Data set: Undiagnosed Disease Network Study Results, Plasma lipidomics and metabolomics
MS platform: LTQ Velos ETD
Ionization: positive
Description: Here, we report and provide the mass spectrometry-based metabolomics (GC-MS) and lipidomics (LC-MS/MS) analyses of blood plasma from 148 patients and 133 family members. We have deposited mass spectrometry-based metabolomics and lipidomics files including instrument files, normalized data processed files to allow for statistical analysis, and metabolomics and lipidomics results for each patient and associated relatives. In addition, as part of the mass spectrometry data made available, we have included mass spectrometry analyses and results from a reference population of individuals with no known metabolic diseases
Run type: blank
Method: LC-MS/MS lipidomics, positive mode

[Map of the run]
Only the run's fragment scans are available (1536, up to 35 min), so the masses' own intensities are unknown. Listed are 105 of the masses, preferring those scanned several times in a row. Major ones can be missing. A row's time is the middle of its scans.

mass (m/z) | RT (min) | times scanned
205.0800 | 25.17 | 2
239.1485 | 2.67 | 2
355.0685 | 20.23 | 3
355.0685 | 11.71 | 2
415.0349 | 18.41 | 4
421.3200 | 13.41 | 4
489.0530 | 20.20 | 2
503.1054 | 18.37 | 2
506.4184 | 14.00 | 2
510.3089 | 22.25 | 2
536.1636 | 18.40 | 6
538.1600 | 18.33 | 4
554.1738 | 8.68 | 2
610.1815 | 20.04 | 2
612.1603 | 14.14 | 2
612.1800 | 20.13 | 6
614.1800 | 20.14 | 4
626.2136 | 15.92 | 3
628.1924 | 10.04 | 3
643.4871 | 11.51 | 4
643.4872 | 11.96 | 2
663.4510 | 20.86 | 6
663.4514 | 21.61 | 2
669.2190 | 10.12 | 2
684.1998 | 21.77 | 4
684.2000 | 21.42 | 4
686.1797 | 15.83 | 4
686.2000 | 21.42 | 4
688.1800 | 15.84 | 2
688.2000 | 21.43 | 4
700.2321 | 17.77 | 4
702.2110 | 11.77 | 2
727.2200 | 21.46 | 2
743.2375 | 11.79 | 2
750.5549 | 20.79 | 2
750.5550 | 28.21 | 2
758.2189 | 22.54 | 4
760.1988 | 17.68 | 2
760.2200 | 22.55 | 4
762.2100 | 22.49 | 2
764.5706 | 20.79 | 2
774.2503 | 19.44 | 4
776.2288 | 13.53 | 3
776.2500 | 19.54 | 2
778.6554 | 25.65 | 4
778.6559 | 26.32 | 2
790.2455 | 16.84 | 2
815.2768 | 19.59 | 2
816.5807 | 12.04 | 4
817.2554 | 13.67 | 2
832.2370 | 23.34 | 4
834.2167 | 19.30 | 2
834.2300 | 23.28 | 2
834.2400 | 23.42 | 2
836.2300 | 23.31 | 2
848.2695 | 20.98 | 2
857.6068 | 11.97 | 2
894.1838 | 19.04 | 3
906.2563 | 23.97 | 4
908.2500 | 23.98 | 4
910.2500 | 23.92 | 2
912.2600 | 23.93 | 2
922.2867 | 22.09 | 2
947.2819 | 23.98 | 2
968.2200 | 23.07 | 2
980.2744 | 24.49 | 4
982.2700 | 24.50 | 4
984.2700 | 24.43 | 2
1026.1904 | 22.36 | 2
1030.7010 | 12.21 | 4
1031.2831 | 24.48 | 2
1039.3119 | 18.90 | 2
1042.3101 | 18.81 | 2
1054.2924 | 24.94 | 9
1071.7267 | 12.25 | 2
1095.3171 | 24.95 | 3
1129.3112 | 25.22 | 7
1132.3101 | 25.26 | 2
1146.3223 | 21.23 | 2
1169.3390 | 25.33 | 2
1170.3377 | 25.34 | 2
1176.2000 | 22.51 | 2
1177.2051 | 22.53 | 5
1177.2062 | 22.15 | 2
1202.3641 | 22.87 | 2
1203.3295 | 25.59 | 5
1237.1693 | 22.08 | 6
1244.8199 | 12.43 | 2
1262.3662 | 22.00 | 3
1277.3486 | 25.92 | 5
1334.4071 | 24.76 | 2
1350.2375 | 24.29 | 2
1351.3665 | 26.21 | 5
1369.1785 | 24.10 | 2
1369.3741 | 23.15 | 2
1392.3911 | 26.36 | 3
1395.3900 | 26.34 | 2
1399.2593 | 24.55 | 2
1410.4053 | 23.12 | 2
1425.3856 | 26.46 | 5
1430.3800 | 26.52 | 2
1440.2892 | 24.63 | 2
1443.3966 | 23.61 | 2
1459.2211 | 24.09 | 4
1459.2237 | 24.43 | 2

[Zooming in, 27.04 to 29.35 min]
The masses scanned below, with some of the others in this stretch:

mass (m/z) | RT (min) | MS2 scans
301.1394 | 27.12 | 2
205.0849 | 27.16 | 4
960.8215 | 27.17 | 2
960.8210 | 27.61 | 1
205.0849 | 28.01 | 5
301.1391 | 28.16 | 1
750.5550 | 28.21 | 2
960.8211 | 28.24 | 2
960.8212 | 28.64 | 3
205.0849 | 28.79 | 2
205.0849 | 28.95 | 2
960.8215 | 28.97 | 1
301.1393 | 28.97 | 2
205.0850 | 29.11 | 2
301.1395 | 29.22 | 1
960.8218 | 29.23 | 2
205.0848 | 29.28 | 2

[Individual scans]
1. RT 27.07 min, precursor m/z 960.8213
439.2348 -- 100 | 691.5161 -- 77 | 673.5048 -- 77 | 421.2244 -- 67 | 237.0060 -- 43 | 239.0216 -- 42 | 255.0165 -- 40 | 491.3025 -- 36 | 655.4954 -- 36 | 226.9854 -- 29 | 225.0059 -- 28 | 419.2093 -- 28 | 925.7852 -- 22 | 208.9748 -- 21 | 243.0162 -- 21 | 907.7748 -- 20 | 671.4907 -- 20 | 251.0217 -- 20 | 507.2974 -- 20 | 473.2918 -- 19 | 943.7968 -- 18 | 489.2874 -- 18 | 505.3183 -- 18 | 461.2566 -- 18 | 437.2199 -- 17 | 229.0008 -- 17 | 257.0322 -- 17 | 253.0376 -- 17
Neutral losses: NH3 to 943.7968, H2O + NH3 to 925.7852. No confident formula. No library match.

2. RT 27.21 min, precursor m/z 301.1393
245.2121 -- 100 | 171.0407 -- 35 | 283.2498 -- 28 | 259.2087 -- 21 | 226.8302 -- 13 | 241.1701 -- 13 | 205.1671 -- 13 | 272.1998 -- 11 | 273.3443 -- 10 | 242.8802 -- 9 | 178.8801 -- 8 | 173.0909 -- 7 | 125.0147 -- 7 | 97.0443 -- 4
Ion formula C16H22NaO4+; adduct and structure open. This ion alone may not settle the call.

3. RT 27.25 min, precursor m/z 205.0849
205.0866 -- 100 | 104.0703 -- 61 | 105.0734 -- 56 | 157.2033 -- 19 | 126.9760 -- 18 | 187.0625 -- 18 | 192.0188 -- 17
Tentative composition C12H13O3+. This scan alone may not settle the call.

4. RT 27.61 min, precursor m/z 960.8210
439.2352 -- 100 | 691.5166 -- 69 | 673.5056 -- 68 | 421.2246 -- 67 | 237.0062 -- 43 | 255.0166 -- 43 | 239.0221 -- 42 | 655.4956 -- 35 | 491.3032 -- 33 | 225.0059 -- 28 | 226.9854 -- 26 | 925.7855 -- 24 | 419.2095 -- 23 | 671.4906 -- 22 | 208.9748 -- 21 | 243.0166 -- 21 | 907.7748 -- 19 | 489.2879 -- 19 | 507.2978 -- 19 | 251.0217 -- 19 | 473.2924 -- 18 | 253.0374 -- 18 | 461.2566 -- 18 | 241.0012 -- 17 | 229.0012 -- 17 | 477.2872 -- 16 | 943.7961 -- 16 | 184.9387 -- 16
Neutral losses: NH3 to 943.7961, H2O + NH3 to 925.7855. No confident formula. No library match.

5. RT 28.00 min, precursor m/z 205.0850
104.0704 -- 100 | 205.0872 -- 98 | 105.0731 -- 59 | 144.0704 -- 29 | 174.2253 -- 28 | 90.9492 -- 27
Tentative composition C12H13O3+. This scan alone may not settle the call.

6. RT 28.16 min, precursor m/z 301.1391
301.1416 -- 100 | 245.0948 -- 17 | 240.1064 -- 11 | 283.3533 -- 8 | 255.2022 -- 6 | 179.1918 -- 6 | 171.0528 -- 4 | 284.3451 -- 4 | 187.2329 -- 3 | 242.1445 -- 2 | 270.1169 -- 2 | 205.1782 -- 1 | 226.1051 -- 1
Tentative composition C16H22NaO4+. This scan alone may not settle the call.

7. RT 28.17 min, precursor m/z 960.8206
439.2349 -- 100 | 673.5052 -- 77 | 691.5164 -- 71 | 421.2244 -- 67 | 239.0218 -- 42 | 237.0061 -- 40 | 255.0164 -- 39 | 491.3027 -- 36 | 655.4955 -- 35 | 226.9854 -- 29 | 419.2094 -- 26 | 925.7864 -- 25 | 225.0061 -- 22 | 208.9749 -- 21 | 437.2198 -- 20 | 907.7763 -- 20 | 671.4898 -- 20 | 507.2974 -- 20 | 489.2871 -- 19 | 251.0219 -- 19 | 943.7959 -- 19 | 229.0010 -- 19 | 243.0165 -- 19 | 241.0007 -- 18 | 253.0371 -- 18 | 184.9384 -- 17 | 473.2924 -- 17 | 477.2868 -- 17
Neutral losses: NH3 to 943.7959, H2O + NH3 to 925.7864. No confident formula. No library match.

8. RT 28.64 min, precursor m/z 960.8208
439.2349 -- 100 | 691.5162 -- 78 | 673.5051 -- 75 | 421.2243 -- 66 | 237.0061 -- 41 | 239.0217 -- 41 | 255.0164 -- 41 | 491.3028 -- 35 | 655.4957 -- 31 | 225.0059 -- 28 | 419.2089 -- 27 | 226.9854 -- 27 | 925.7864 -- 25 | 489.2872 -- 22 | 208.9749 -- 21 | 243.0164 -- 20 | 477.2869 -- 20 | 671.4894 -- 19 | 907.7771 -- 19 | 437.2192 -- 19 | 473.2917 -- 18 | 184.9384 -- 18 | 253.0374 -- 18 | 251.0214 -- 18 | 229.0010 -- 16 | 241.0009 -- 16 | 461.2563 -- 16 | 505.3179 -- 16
Tentative composition C57H111NNaO8+. This ion alone may not settle the call.

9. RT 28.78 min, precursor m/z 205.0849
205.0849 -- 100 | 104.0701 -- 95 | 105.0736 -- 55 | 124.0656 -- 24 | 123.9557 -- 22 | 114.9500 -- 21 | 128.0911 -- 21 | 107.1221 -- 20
Tentative composition C12H13O3+. This scan alone may not settle the call.

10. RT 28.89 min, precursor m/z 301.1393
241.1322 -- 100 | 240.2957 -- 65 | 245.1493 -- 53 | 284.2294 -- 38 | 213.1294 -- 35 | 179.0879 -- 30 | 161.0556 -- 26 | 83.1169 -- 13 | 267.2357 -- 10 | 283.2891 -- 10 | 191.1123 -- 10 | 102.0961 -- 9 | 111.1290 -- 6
Tentative composition C16H22NaO4+. This scan alone may not settle the call.

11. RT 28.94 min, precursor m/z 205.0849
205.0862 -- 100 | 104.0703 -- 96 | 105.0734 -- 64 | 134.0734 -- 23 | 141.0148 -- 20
Tentative composition C12H13O3+. This scan alone may not settle the call.

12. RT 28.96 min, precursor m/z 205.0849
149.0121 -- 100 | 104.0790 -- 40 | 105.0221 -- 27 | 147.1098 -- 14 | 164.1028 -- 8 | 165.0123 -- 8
Tentative composition C12H13O3+. This scan alone may not settle the call. Much of the strong signal is not assigned to this ion.

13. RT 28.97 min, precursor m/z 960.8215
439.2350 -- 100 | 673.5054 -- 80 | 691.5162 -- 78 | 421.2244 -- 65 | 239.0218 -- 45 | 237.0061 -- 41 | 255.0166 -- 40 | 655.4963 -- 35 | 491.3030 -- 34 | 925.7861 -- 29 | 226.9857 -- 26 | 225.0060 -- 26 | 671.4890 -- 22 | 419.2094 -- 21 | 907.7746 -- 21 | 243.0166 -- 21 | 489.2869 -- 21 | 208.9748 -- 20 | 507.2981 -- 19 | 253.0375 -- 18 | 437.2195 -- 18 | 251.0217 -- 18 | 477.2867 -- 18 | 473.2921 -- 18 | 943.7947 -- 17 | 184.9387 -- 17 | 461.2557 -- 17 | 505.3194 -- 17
Neutral losses: NH3 to 943.7947, H2O + NH3 to 925.7861. No confident formula. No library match.

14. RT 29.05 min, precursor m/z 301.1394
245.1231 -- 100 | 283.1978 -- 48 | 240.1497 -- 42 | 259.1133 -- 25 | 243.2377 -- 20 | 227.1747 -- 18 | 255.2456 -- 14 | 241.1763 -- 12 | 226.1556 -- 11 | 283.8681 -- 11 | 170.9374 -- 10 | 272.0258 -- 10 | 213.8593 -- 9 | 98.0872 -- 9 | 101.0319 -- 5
Ion formula C16H22NaO4+; adduct and structure open. This scan alone may not settle the call.

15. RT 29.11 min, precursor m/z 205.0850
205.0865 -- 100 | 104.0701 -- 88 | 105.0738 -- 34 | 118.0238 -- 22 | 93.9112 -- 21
Tentative composition C12H13O3+. This scan alone may not settle the call.

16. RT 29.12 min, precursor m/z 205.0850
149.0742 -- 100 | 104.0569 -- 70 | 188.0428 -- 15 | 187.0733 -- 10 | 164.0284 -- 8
Ion formula C12H13O3+; adduct and structure open. This scan alone may not settle the call. Much of the strong signal is not assigned to this ion.

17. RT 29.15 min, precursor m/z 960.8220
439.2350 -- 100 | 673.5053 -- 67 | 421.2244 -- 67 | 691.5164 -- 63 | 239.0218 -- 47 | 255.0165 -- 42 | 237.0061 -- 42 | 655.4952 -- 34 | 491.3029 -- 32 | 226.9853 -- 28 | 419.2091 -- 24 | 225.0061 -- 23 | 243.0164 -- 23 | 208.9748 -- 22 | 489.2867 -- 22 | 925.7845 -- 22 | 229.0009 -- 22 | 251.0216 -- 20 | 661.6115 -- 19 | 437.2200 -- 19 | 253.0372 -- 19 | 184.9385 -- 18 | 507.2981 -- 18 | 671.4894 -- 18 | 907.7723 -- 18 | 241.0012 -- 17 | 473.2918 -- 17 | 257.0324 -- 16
Tentative composition C57H111NNaO8+. This ion alone may not settle the call.

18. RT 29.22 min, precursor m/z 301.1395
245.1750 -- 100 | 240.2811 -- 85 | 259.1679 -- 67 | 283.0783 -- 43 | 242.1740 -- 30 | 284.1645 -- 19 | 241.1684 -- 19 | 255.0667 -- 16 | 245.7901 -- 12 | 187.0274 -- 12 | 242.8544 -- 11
Tentative composition C16H22NaO4+. This scan alone may not settle the call.

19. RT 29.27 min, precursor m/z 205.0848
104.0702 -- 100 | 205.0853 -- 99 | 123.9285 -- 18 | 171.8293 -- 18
Tentative composition C12H13O3+. This scan alone may not settle the call.

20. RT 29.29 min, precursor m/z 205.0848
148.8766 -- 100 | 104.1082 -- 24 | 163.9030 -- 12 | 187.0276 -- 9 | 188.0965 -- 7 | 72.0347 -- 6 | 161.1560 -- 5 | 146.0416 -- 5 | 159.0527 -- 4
Tentative composition C12H13O3+. This scan alone may not settle the call. Much of the strong signal is not assigned to this ion.

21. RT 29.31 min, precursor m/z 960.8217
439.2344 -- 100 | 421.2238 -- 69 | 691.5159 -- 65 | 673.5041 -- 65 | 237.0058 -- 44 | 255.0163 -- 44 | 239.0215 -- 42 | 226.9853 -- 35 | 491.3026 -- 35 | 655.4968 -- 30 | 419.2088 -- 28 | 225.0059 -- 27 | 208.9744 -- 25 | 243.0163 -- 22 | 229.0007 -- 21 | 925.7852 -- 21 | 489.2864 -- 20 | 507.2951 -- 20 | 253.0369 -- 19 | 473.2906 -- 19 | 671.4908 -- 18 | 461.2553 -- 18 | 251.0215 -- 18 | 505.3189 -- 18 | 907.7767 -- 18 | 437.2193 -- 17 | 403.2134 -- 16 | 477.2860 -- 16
Neutral losses: H2O + NH3 to 925.7852. No confident formula. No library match.

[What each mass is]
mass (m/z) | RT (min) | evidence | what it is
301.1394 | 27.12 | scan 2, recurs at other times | probably C16H22NaO4+ (perhaps background, or a peak's tail)
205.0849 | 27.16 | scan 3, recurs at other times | tentatively C12H13O3+ (perhaps background, or a peak's tail)
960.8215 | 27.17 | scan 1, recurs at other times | not assigned (perhaps background, or a peak's tail)
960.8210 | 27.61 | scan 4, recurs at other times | not assigned (perhaps background, or a peak's tail)
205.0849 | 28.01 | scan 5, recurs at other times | tentatively C12H13O3+ (perhaps background, or a peak's tail)
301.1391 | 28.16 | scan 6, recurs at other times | tentatively C16H22NaO4+ (perhaps background, or a peak's tail)
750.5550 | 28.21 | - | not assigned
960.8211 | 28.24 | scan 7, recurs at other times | not assigned (perhaps background, or a peak's tail)
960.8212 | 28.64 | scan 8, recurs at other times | tentatively C57H111NNaO8+ (perhaps background, or a peak's tail)
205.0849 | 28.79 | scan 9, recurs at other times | tentatively C12H13O3+ (perhaps background, or a peak's tail)
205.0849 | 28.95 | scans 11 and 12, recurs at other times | tentatively C12H13O3+ (perhaps background, or a peak's tail)
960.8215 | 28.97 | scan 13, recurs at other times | not assigned (perhaps background, or a peak's tail)
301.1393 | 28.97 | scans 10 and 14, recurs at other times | tentatively C16H22NaO4+ (perhaps background, or a peak's tail)
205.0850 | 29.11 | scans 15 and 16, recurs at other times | tentatively C12H13O3+ (perhaps background, or a peak's tail)
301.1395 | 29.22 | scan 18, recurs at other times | tentatively C16H22NaO4+ (perhaps background, or a peak's tail)
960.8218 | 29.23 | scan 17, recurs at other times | tentatively C57H111NNaO8+ (perhaps background, or a peak's tail)
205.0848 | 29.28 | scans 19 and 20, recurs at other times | tentatively C12H13O3+ (perhaps background, or a peak's tail)